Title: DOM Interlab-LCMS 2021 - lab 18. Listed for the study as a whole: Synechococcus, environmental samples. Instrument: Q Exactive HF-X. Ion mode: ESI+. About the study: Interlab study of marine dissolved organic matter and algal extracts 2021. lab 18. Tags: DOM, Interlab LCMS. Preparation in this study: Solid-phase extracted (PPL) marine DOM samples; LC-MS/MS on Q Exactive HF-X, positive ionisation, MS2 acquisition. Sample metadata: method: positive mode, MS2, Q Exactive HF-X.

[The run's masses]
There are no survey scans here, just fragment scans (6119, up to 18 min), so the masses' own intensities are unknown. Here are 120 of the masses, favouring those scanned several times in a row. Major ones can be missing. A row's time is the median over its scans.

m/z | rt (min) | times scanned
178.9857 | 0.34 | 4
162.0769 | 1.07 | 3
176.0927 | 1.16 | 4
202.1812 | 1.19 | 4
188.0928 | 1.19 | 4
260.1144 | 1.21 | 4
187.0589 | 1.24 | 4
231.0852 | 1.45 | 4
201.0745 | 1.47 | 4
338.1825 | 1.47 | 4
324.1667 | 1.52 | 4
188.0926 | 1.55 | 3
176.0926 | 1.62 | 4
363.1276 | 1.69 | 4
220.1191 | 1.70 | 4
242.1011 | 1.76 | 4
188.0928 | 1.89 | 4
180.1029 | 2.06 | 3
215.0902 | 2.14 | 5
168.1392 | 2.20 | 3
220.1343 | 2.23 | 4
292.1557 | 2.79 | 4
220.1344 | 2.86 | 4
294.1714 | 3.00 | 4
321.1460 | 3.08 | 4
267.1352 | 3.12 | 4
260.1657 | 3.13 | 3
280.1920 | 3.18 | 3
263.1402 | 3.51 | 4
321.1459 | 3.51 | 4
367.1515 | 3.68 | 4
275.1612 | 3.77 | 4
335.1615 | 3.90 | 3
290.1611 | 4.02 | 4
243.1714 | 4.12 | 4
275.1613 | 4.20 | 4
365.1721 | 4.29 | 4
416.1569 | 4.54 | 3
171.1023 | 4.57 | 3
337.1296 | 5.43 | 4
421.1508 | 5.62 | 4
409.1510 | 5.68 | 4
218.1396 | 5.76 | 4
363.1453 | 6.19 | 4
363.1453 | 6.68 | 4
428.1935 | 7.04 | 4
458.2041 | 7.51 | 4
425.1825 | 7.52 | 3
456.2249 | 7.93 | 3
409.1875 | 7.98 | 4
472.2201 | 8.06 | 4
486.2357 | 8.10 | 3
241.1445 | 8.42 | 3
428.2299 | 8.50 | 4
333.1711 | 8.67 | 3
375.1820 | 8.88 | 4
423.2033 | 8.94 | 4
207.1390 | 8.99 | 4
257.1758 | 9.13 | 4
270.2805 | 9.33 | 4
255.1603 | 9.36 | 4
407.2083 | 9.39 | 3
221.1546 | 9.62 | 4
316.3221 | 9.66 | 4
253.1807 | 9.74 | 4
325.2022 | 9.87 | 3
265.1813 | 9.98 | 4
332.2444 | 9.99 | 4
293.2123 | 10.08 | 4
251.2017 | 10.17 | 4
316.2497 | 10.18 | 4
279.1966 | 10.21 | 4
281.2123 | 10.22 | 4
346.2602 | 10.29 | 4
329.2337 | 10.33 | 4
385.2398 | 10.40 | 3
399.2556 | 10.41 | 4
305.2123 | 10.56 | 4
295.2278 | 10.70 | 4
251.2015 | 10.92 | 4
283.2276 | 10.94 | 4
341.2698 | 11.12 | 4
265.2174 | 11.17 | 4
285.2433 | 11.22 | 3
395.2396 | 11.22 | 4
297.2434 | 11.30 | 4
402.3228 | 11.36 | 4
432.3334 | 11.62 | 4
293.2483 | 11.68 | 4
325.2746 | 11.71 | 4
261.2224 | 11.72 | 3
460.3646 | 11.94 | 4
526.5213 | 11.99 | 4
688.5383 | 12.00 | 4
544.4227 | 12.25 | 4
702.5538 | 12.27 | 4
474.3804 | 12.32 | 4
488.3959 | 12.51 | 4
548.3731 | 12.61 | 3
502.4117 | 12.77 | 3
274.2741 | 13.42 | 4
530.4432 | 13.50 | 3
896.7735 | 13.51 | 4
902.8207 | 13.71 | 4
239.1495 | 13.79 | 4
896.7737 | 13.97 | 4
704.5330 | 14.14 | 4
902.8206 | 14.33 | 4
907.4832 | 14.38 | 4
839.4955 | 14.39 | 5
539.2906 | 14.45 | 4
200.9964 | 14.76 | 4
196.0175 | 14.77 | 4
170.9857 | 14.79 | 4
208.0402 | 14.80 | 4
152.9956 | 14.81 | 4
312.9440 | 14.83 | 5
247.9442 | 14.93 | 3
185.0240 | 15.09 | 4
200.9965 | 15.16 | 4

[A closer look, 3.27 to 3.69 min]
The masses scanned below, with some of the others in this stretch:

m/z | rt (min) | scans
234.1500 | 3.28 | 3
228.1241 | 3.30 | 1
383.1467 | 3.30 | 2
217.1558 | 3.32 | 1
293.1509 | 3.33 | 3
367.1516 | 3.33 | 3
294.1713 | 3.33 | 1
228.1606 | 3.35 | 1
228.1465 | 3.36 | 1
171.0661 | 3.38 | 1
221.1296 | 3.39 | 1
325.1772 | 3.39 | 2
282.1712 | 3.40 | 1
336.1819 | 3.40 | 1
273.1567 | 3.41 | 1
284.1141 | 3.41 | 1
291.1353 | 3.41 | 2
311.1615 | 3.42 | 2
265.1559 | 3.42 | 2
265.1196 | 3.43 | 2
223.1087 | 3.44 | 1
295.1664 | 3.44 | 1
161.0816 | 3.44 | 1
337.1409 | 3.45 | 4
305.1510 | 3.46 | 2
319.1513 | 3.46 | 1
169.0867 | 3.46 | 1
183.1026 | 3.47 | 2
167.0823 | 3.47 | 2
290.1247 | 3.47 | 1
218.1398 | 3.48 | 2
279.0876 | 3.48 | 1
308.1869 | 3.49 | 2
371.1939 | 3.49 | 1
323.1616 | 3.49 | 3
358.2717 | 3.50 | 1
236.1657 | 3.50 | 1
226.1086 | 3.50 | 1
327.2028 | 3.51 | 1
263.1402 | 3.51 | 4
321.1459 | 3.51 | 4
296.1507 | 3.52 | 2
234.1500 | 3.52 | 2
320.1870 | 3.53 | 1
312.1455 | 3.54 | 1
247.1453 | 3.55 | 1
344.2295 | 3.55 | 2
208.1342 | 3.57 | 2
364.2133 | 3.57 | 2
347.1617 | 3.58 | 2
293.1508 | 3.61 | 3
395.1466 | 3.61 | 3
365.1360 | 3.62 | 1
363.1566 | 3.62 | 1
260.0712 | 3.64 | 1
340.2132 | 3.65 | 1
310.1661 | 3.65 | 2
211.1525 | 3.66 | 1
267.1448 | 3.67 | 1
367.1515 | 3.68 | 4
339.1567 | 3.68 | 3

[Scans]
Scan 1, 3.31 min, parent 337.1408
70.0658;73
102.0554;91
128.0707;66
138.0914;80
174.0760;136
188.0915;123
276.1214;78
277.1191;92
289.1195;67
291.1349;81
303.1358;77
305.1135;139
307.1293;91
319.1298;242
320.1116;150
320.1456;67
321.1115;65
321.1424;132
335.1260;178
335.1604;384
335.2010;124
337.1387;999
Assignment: Ion formula probably C16H21N2O6+. Estimated probability 0.52.
Assigned peaks:
- 70.0658 C4H8N+
- 102.0554 C4H8NO2+
- 128.0707 C6H10NO2+
- 138.0914 C8H12NO+ (loss of C8H9NO5)
- 174.0760 C7H12NO4+ (loss of C9H9NO2)
- 188.0915 C8H14NO4+ (loss of C8H7NO2)
- 277.1191 C14H17N2O4+ (loss of C2H4O2)
- 289.1195 C15H17N2O4+ (loss of CH4O2)
- 291.1349 C15H19N2O4+ (loss of CH2O2)
- 305.1135 C15H17N2O5+ (loss of CH4O)
- 307.1293 C15H19N2O5+ (loss of CH2O)
- 319.1298 C16H19N2O5+ (loss of H2O)
- 337.1387 C16H21N2O6+ (precursor)

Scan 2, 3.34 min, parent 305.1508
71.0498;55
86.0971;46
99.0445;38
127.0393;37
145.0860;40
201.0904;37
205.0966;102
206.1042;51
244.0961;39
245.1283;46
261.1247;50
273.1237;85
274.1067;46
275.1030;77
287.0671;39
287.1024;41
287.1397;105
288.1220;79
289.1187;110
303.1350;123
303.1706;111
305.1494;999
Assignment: Ion formula probably C16H21N2O4+. Estimated probability 0.82.
Assigned peaks:
- 71.0498 C4H7O+
- 86.0971 C5H12N+
- 99.0445 C5H7O2+
- 127.0393 C6H7O3+ (loss of C10H14N2O)
- 145.0860 C7H13O3+ (loss of C9H8N2O)
- 201.0904 C13H13O2+ (loss of C3H8N2O2)
- 205.0966 C11H13N2O2+ (loss of C5H8O2)
- 244.0961 C14H14NO3+ (loss of C2H7NO)
- 245.1283 C14H17N2O2+ (loss of C2H4O2)
- 261.1247 C14H17N2O3+ (loss of C2H4O)
- 273.1237 C15H17N2O3+ (loss of CH4O)
- 274.1067 C15H16NO4+ (loss of CH5N)
- 275.1030 C14H15N2O4+ (loss of C2H6)
- 287.1397 C16H19N2O3+ (loss of H2O)
- 289.1187 C15H17N2O4+ (loss of CH4)
- 305.1494 C16H21N2O4+ (precursor)

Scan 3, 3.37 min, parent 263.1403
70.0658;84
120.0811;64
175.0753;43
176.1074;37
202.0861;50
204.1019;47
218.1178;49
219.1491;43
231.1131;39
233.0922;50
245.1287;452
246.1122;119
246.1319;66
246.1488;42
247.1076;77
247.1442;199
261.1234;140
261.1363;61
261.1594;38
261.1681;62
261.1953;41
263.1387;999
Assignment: Ion formula C14H19N2O3+; adduct and structure open. Estimated probability 0.95.
Assigned peaks:
- 70.0658 C4H8N+ (loss of C10H11NO3)
- 120.0811 C8H10N+ (loss of C6H9NO3)
- 175.0753 C11H11O2+ (loss of C3H8N2O)
- 176.1074 C11H14NO+ (loss of C3H5NO2)
- 202.0861 C12H12NO2+ (loss of C2H7NO)
- 204.1019 C12H14NO2+ (loss of C2H5NO)
- 218.1178 C13H16NO2+ (loss of CH3NO)
- 219.1491 C13H19N2O+ (loss of CO2)
- 231.1131 C13H15N2O2+ (loss of CH4O)
- 233.0922 C12H13N2O3+ (loss of C2H6)
- 245.1287 C14H17N2O2+ (loss of H2O)
- 246.1122 C14H16NO3+ (loss of NH3)
- 247.1076 C13H15N2O3+ (loss of CH4)
- 263.1387 C14H19N2O3+ (precursor)

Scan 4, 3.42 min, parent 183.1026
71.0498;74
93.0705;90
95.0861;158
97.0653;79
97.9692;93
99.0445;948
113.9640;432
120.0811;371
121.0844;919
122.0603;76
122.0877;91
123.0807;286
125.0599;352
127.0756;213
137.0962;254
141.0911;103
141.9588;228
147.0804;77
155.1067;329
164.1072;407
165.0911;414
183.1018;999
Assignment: Neutral losses: H2O to 165.0911, CO to 155.1067, CH2O2 to 137.0962, C2H4O2 to 123.0807. By mass alone: 120.0811 C8H10N+, 99.0445 C5H7O2+, 97.0653 C6H9O+, 95.0861 C7H11+, 93.0705 C7H9+, 71.0498 C4H7O+.

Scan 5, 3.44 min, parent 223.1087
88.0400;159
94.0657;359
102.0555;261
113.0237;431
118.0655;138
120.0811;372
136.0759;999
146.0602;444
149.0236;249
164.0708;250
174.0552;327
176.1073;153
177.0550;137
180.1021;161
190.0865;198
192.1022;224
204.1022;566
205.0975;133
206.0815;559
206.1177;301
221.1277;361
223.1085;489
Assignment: C11H15N2O3+; most likely C11H14N2O3 as [M+H]+. No structure assigned. Estimated probability 0.96.
Assigned peaks:
- 88.0400 C3H6NO2+ (loss of C8H9NO)
- 94.0657 C6H8N+ (loss of C5H7NO3)
- 102.0555 C4H8NO2+ (loss of C7H7NO)
- 113.0237 C5H5O3+ (loss of C6H10N2)
- 118.0655 C8H8N+ (loss of C3H7NO3)
- 120.0811 C8H10N+ (loss of C3H5NO3)
- 136.0759 C8H10NO+ (loss of C3H5NO2)
- 146.0602 C9H8NO+ (loss of C2H7NO2)
- 149.0236 C8H5O3+ (loss of C3H10N2)
- 164.0708 C9H10NO2+ (loss of C2H5NO)
- 174.0552 C10H8NO2+
- 177.0550 C10H9O3+ (loss of CH6N2)
- 180.1021 C10H14NO2+ (loss of HNCO)
- 205.0975 C11H13N2O2+ (loss of H2O)
- 206.0815 C11H12NO3+ (loss of NH3)
- 223.1085 C11H15N2O3+ (precursor)

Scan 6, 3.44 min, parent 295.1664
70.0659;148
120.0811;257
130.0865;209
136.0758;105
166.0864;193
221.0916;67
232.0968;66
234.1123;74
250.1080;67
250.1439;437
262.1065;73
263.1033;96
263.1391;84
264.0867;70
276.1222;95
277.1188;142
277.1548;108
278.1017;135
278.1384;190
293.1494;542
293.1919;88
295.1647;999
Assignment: Ion formula C15H23N2O4+; adduct and structure open. Estimated probability 0.99.
Assigned peaks:
- 70.0659 C4H8N+
- 120.0811 C8H10N+ (loss of C7H13NO4)
- 130.0865 C6H12NO2+ (loss of C9H11NO2)
- 136.0758 C8H10NO+ (loss of C7H13NO3)
- 166.0864 C9H12NO2+ (loss of C6H11NO2)
- 221.0916 C11H13N2O3+ (loss of C4H10O)
- 232.0968 C13H14NO3+
- 234.1123 C13H16NO3+ (loss of C2H7NO)
- 250.1080 C13H16NO4+ (loss of C2H7N)
- 250.1439 C14H20NO3+ (loss of CH3NO)
- 263.1391 C14H19N2O3+ (loss of CH4O)
- 277.1548 C15H21N2O3+ (loss of H2O)
- 278.1384 C15H20NO4+ (loss of NH3)
- 295.1647 C15H23N2O4+ (precursor)

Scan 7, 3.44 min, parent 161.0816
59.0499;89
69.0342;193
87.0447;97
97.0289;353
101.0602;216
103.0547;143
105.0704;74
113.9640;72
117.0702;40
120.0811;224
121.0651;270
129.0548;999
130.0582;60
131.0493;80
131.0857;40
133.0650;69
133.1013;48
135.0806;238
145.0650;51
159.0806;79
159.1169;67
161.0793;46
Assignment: Formula candidates: C7H13O4+, score 0.51. The first would be C7H12O4 as [M+H]+. Under C7H13O4+: fragment formulas: 129.0548 C6H9O3+, 101.0602 C5H9O2+, 97.0289 C5H5O2+, 87.0447 C4H7O2+, 69.0342 C4H5O+, 59.0499 C3H7O+. Neutral losses: CH4O to 129.0548, C2H4O2 to 101.0602.

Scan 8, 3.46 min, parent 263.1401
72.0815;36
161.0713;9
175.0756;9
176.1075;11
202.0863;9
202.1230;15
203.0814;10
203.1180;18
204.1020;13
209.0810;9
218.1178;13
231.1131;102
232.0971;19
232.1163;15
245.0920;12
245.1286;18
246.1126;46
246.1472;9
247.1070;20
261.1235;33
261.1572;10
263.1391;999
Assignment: Ion formula C14H19N2O3+; adduct and structure open. Estimated probability 1.00.
Assigned peaks:
- 72.0815 C4H10N+ (loss of C10H9NO3)
- 161.0713 C9H9N2O+ (loss of C5H10O2)
- 175.0756 C11H11O2+ (loss of C3H8N2O)
- 176.1075 C11H14NO+ (loss of C3H5NO2)
- 202.0863 C12H12NO2+ (loss of C2H7NO)
- 202.1230 C13H16NO+ (loss of CH3NO2)
- 203.0814 C11H11N2O2+ (loss of C3H8O)
- 203.1180 C12H15N2O+ (loss of C2H4O2)
- 204.1020 C12H14NO2+ (loss of C2H5NO)
- 218.1178 C13H16NO2+ (loss of CH3NO)
- 231.1131 C13H15N2O2+ (loss of CH4O)
- 232.0971 C13H14NO3+ (loss of CH5N)
- 245.1286 C14H17N2O2+ (loss of H2O)
- 246.1126 C14H16NO3+ (loss of NH3)
- 247.1070 C13H15N2O3+ (loss of CH4)
- 263.1391 C14H19N2O3+ (precursor)

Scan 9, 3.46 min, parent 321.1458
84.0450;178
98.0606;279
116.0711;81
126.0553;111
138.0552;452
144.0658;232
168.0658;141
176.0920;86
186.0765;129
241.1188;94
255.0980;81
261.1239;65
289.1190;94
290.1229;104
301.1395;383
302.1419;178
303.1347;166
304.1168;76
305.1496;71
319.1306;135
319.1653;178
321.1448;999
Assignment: Ion formula C16H21N2O5+; adduct and structure open. A better scan would help confirm this. Estimated probability 0.91.
Assigned peaks:
- 84.0450 C4H6NO+
- 98.0606 C5H8NO+
- 116.0711 C5H10NO2+
- 126.0553 C6H8NO2+ (loss of C10H13NO3)
- 138.0552 C7H8NO2+ (loss of C9H13NO3)
- 144.0658 C6H10NO3+ (loss of C10H11NO2)
- 168.0658 C8H10NO3+ (loss of C8H11NO2)
- 176.0920 C7H14NO4+ (loss of C9H7NO)
- 186.0765 C8H12NO4+ (loss of C8H9NO)
- 241.1188 C11H17N2O4+ (loss of C5H4O)
- 255.0980 C11H15N2O5+ (loss of C5H6)
- 261.1239 C14H17N2O3+ (loss of C2H4O2)
- 289.1190 C15H17N2O4+ (loss of CH4O)
- 303.1347 C16H19N2O4+ (loss of H2O)
- 321.1448 C16H21N2O5+ (precursor)

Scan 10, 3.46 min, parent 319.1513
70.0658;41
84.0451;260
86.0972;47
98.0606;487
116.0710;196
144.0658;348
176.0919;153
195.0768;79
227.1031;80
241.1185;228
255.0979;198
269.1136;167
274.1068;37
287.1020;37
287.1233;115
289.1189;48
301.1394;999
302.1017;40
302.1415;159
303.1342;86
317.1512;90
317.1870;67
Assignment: C13H23N2O7+; most likely C13H22N2O7 as [M+H]+. No structure assigned. Estimated probability 0.97. Class: Carboxylic acids and derivatives.
Structure candidates for C13H22N2O7 [M+H]+, most likely first:
- COC(=O)CCC(N)C(=O)NC(CCC(=O)OC)C(=O)OC 27%
- COC(=O)CCC(NC(=O)CCC(N)C(=O)OC)C(=O)OC 6%
- other 67%
Assigned peaks:
- 70.0658 C4H8N+
- 84.0451 C4H6NO+
- 86.0972 C5H12N+
- 98.0606 C5H8NO+
- 116.0710 C5H10NO2+
- 144.0658 C6H10NO3+ (loss of C7H13NO4)
- 176.0919 C7H14NO4+ (loss of C6H9NO3)
- 227.1031 C10H15N2O4+ (loss of C3H8O3)
- 241.1185 C11H17N2O4+ (loss of C2H6O3)
- 255.0979 C11H15N2O5+
- 269.1136 C12H17N2O5+
- 287.1233 C12H19N2O6+ (loss of CH4O)
- 301.1394 C13H21N2O6+ (loss of H2O)

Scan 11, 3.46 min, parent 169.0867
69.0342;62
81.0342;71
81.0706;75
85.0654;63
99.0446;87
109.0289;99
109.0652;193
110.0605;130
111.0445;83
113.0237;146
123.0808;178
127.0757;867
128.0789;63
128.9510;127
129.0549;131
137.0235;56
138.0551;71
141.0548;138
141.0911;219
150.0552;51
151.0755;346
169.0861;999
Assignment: C9H13O3+; most likely C9H12O3 as [M+H]+. No structure assigned. Estimated probability 0.86.
Structure candidates for C9H12O3 [M+H]+, most likely first:
- 3-methyl-4,7-dioxooct-2-enal, CC(=O)CCC(=O)C(C)=CC=O 6%
- 3-acetyl-4-methylhex-3-ene-2,5-dione, CC(=O)C(C)=C(C(C)=O)C(C)=O 5%
- 4-acetylhept-3-ene-2,6-dione, CC(=O)C=C(CC(C)=O)C(C)=O 4%
- CC(=O)C1=C(C)OC2OCCC12 4%
- other 81%
Assigned peaks:
- 69.0342 C4H5O+ (loss of C5H8O2)
- 81.0342 C5H5O+ (loss of C4H8O2)
- 81.0706 C6H9+ (loss of C3H4O3)
- 85.0654 C5H9O+ (loss of C4H4O2)
- 99.0446 C5H7O2+ (loss of C4H6O)
- 109.0289 C6H5O2+ (loss of C3H8O)
- 109.0652 C7H9O+ (loss of C2H4O2)
- 111.0445 C6H7O2+ (loss of C3H6O)
- 113.0237 C5H5O3+ (loss of C4H8)
- 123.0808 C8H11O+ (loss of CH2O2)
- 127.0757 C7H11O2+ (loss of C2H2O)
- 129.0549 C6H9O3+ (loss of C3H4)
- 141.0548 C7H9O3+ (loss of C2H4)
- 141.0911 C8H13O2+ (loss of CO)
- 151.0755 C9H11O2+ (loss of H2O)
- 169.0861 C9H13O3+ (precursor)

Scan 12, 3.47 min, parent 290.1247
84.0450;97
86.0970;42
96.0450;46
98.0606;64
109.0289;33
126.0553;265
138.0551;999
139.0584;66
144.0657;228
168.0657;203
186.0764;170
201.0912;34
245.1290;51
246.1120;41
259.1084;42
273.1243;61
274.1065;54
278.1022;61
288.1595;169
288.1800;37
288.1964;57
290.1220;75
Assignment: Ion formula C12H20NO7+; adduct and structure open. Estimated probability 1.00. Class: Organooxygen compounds.
Structure candidates for C12H19NO7 [M+H]+, most likely first:
- C=C(C)C(=O)OC1OC(CO)C(O)C(O)C1NC(C)=O 13%
- CC(=O)N(C(=O)C1CC1)C1C(O)OC(CO)C(O)C1O (in silico) 4%
- C=C(C)C(=O)OCC1OC(O)C(NC(C)=O)C(O)C1O 3%
- other 80%
Assigned peaks:
- 84.0450 C4H6NO+
- 86.0970 C5H12N+
- 96.0450 C5H6NO+ (loss of C7H14O6)
- 98.0606 C5H8NO+ (loss of C7H12O6)
- 126.0553 C6H8NO2+ (loss of C6H12O5)
- 138.0551 C7H8NO2+ (loss of C5H12O5)
- 144.0657 C6H10NO3+ (loss of C6H10O4)
- 168.0657 C8H10NO3+ (loss of C4H10O4)
- 186.0764 C8H12NO4+ (loss of C4H8O3)
- 290.1220 C12H20NO7+ (precursor)

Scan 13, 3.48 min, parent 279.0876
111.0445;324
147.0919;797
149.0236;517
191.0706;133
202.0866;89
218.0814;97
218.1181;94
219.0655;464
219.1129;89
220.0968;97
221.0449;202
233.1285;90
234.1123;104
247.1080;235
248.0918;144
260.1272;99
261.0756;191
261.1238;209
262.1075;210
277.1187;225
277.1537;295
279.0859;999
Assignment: C14H15O6+; most likely C14H14O6 as [M+H]+. No structure assigned.

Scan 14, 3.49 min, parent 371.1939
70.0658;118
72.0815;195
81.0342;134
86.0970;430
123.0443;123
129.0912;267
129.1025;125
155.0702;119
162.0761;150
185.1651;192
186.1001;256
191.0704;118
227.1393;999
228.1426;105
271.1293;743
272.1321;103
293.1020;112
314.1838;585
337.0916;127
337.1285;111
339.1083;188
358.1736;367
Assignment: By mass alone: 86.0970 C5H12N+, 81.0342 C5H5O+, 72.0815 C4H10N+, 70.0658 C4H8N+.

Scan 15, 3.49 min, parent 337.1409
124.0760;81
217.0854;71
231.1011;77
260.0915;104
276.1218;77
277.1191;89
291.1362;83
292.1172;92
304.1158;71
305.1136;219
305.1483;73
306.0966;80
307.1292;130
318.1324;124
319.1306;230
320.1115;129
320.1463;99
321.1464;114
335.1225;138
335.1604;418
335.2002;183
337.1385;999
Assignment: Ion formula probably C16H21N2O6+. Estimated probability 0.75.
Assigned peaks:
- 124.0760 C7H10NO+
- 217.0854 C13H13O3+ (loss of C3H8N2O3)
- 231.1011 C14H15O3+ (loss of C2H6N2O3)
- 260.0915 C14H14NO4+ (loss of C2H7NO2)
- 277.1191 C14H17N2O4+ (loss of C2H4O2)
- 291.1362 C15H19N2O4+ (loss of CH2O2)
- 292.1172 C15H18NO5+ (loss of CH3NO)
- 305.1136 C15H17N2O5+ (loss of CH4O)
- 306.0966 C15H16NO6+ (loss of CH5N)
- 307.1292 C15H19N2O5+ (loss of CH2O)
- 319.1306 C16H19N2O5+ (loss of H2O)
- 337.1385 C16H21N2O6+ (precursor)

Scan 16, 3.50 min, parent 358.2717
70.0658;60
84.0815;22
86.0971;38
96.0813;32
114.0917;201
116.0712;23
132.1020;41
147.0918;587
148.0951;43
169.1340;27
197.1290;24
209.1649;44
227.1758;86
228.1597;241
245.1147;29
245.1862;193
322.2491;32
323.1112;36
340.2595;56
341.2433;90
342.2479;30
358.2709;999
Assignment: [M+H]+ of C18H35N3O4; a weak lead is 6-[6-(6-aminohexanoylamino)hexanoylamino]hexanoic acid, NCCCCCC(=O)NCCCCCC(=O)NCCCCCC(=O)O or something close to it. Estimated probability 0.51.
Structure candidates for C18H35N3O4 [M+H]+, most likely first:
- 6-[6-(6-aminohexanoylamino)hexanoylamino]hexanoic acid, NCCCCCC(=O)NCCCCCC(=O)NCCCCCC(=O)O 29%
- other 71%
Assigned peaks:
- 70.0658 C4H8N+
- 86.0971 C5H12N+
- 96.0813 C6H10N+
- 114.0917 C6H12NO+
- 132.1020 C6H14NO2+
- 147.0918 C9H11N2+
- 169.1340 C9H17N2O+ (loss of C9H19NO3)
- 197.1290 C10H17N2O2+ (loss of C8H19NO2)
- 209.1649 C12H21N2O+ (loss of C6H15NO3)
- 227.1758 C12H23N2O2+ (loss of C6H13NO2)
- 228.1597 C12H22NO3+ (loss of C6H14N2O)
- 245.1862 C12H25N2O3+ (loss of C6H11NO)
- 322.2491 C18H32N3O2+ (loss of 2 H2O)
- 340.2595 C18H34N3O3+ (loss of H2O)
- 341.2433 C18H33N2O4+ (loss of NH3)
- 358.2709 C18H36N3O4+ (precursor)

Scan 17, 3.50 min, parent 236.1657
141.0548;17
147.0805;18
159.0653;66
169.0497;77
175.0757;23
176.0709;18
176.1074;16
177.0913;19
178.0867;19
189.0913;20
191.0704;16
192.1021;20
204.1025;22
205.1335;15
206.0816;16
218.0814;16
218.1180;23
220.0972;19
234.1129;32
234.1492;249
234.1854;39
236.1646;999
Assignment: Ion formula probably C14H22NO2+.

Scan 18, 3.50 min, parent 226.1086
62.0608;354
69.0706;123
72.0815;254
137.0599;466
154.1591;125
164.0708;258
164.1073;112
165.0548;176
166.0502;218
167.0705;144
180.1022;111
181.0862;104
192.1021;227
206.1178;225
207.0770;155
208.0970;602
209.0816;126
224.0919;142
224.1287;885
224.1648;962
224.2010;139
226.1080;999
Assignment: C11H16NO4+; most likely C11H15NO4 as [M+H]+. No structure assigned. Estimated probability 0.86.
Assigned peaks:
- 62.0608 C2H8NO+ (loss of C9H8O3)
- 69.0706 C5H9+ (loss of C6H7NO4)
- 72.0815 C4H10N+ (loss of C7H6O4)
- 137.0599 C8H9O2+ (loss of C3H7NO2)
- 164.0708 C9H10NO2+ (loss of C2H6O2)
- 164.1073 C10H14NO+ (loss of CH2O3)
- 165.0548 C9H9O3+ (loss of C2H7NO)
- 166.0502 C8H8NO3+ (loss of C3H8O)
- 167.0705 C9H11O3+ (loss of C2H5NO)
- 180.1022 C10H14NO2+ (loss of CH2O2)
- 181.0862 C10H13O3+ (loss of CH3NO)
- 208.0970 C11H14NO3+ (loss of H2O)
- 209.0816 C11H13O4+ (loss of NH3)
- 226.1080 C11H16NO4+ (precursor)

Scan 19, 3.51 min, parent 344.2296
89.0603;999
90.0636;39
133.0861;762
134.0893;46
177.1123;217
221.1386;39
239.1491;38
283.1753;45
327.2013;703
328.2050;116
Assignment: heptaethylene glycol, OCCOCCOCCOCCOCCOCCOCCO; C14H30O8, [M+NH4]+. No standard was run. Estimated probability 0.96. Class: Organooxygen compounds.
Structure candidates for C14H30O8 [M+NH4]+, most likely first:
- heptaethylene glycol, OCCOCCOCCOCCOCCOCCOCCO 96%
- other 4%
Assigned peaks:
- 89.0603 C4H9O2+
- 133.0861 C6H13O3+
- 177.1123 C8H17O4+
- 283.1753 C12H27O7+ (loss of C2H7NO)
- 327.2013 C14H31O8+ (loss of NH3)

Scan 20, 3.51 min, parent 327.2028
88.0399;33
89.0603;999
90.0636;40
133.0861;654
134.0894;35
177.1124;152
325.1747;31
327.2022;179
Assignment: Elutes with scan 19, and the two masses fit one molecule, C14H30O8, as [M+NH4]+ there and [M+H]+ here. The ion is then C14H31O8+.
Assigned peaks:
- 89.0603 C4H9O2+
- 133.0861 C6H13O3+ (loss of C8H18O5)
- 177.1124 C8H17O4+ (loss of C6H14O4)
- 327.2022 C14H31O8+ (precursor)

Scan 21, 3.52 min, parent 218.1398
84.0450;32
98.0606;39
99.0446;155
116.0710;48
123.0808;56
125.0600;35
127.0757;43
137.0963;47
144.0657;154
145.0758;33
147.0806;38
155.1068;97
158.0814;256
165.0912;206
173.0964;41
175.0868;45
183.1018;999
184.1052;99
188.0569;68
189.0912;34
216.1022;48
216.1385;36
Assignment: Ion formula C10H20NO4+; adduct and structure open. Estimated probability 1.00.
Assigned peaks:
- 99.0446 C5H7O2+ (loss of C5H13NO2)
- 123.0808 C8H11O+
- 127.0757 C7H11O2+ (loss of C3H9NO2)
- 137.0963 C9H13O+
- 155.1068 C9H15O2+ (loss of CH5NO2)
- 158.0814 C7H12NO3+ (loss of C3H8O)
- 165.0912 C10H13O2+ (loss of 2 H2O + NH3)
- 183.1018 C10H15O3+ (loss of H2O + NH3)

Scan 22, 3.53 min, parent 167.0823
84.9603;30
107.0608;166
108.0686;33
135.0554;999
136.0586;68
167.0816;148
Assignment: C8H11N2O2+; most likely C8H10N2O2 as [M+H]+. No structure assigned. Estimated probability 0.97.
Assigned peaks:
- 107.0608 C6H7N2+ (loss of C2H4O2)
- 135.0554 C7H7N2O+ (loss of CH4O)
- 167.0816 C8H11N2O2+ (precursor)

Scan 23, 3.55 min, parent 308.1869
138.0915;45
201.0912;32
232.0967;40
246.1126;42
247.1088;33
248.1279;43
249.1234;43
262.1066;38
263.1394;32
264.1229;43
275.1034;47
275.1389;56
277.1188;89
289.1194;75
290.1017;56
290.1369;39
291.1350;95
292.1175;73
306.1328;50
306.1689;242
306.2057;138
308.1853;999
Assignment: Ion formula C17H26NO4+; adduct and structure open. A better scan would help confirm this.

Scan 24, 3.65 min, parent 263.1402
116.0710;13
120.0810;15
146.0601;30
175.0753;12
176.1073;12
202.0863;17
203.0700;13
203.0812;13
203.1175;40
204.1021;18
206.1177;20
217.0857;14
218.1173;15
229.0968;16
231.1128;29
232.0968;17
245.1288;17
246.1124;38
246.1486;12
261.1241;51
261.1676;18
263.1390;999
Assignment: Ion formula probably C14H19N2O3+. Estimated probability 0.83.
Assigned peaks:
- 116.0710 C5H10NO2+ (loss of C9H9NO)
- 120.0810 C8H10N+ (loss of C6H9NO3)
- 146.0601 C9H8NO+ (loss of C5H11NO2)
- 175.0753 C11H11O2+ (loss of C3H8N2O)
- 176.1073 C11H14NO+ (loss of C3H5NO2)
- 202.0863 C12H12NO2+ (loss of C2H7NO)
- 203.0700 C12H11O3+ (loss of C2H8N2)
- 203.0812 C11H11N2O2+ (loss of C3H8O)
- 203.1175 C12H15N2O+ (loss of C2H4O2)
- 204.1021 C12H14NO2+ (loss of C2H5NO)
- 206.1177 C12H16NO2+ (loss of C2H3NO)
- 217.0857 C13H13O3+ (loss of CH6N2)
- 218.1173 C13H16NO2+ (loss of CH3NO)
- 229.0968 C13H13N2O2+
- 231.1128 C13H15N2O2+ (loss of CH4O)
- 232.0968 C13H14NO3+ (loss of CH5N)
- 245.1288 C14H17N2O2+ (loss of H2O)
- 246.1124 C14H16NO3+ (loss of NH3)
- 263.1390 C14H19N2O3+ (precursor)

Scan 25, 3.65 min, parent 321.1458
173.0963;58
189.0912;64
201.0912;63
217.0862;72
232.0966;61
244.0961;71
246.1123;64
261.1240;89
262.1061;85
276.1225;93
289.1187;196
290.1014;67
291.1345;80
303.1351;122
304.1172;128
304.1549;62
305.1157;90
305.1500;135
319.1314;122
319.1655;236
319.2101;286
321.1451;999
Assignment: Ion formula probably C16H21N2O5+. Estimated probability 0.51.
Assigned peaks:
- 173.0963 C12H13O+ (loss of C4H8N2O4)
- 189.0912 C12H13O2+ (loss of C4H8N2O3)
- 201.0912 C13H13O2+ (loss of C3H8N2O3)
- 217.0862 C13H13O3+ (loss of C3H8N2O2)
- 232.0966 C13H14NO3+ (loss of C3H7NO2)
- 244.0961 C14H14NO3+ (loss of C2H7NO2)
- 246.1123 C14H16NO3+ (loss of C2H5NO2)
- 261.1240 C14H17N2O3+ (loss of C2H4O2)
- 276.1225 C15H18NO4+ (loss of CH3NO)
- 289.1187 C15H17N2O4+ (loss of CH4O)
- 290.1014 C15H16NO5+ (loss of CH5N)
- 291.1345 C15H19N2O4+ (loss of CH2O)
- 303.1351 C16H19N2O4+ (loss of H2O)
- 304.1172 C16H18NO5+ (loss of NH3)
- 305.1157 C15H17N2O5+ (loss of CH4)
- 321.1451 C16H21N2O5+ (precursor)

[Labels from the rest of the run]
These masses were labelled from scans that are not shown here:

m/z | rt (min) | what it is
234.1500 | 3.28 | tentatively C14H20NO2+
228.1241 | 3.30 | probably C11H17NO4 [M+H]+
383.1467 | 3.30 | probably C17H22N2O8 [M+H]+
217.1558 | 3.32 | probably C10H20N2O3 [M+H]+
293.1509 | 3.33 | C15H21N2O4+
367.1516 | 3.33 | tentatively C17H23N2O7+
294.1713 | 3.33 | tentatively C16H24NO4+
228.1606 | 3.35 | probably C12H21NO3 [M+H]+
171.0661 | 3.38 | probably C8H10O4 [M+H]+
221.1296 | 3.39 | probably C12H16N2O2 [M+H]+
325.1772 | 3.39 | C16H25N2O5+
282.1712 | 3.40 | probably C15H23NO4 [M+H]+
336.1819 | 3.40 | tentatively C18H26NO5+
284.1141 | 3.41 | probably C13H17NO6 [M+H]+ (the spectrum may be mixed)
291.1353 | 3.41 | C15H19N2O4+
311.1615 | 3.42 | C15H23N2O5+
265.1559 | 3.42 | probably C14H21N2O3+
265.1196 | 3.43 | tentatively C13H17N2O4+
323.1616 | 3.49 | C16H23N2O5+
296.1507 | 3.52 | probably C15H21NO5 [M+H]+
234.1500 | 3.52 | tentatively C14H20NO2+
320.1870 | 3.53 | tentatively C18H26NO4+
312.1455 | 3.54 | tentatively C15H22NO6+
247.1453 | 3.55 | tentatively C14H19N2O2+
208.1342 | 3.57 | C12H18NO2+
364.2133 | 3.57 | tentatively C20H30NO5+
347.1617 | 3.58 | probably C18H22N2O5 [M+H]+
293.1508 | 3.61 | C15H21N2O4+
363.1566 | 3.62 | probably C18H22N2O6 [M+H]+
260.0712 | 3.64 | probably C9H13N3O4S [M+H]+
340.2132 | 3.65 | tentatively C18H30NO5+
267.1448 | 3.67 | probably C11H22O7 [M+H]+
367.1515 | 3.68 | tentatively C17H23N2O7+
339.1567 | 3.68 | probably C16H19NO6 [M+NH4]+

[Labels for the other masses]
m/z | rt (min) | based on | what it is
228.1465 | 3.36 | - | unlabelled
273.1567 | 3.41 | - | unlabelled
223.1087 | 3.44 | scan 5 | probably C11H14N2O3 [M+H]+
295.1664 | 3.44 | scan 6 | C15H23N2O4+
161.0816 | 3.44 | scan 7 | unlabelled
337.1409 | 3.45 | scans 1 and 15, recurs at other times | tentatively C16H21N2O6+ (perhaps background, or a peak's tail)
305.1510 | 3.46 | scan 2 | tentatively C16H21N2O4+
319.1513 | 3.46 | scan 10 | probably C13H22N2O7 [M+H]+
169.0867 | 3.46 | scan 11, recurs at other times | probably C9H12O3 [M+H]+ (perhaps background, or a peak's tail)
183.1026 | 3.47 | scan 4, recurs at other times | unlabelled (perhaps background, or a peak's tail)
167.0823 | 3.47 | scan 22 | probably C8H10N2O2 [M+H]+
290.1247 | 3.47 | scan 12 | C12H20NO7+
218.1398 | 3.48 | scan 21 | C10H20NO4+
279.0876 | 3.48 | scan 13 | probably C14H14O6 [M+H]+
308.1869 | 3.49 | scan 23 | probably C17H26NO4+
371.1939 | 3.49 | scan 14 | unlabelled
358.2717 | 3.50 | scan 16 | tentatively 6-[6-(6-aminohexanoylamino)hexanoylamino]hexanoic acid or an isomer, C18H35N3O4 [M+H]+, usually a lab contaminant
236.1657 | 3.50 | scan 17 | tentatively C14H22NO2+
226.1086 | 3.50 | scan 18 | probably C11H15NO4 [M+H]+
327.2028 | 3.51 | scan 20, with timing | probably [M+H]+ of the molecule that gives 344.2295 (heptaethylene glycol), usually a lab contaminant
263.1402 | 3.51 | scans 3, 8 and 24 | C14H19N2O3+
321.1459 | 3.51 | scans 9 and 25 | probably C16H21N2O5+
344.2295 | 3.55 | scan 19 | heptaethylene glycol, C14H30O8 [M+NH4]+, usually a lab contaminant
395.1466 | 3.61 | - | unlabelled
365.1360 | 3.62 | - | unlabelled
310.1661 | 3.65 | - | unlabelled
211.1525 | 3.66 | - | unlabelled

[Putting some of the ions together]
- At 3.55 min, 2 masses probably come from one molecule, heptaethylene glycol (C14H30O8), usually a lab contaminant: 344.2295 [M+NH4]+ and 327.2028 [M+H]+.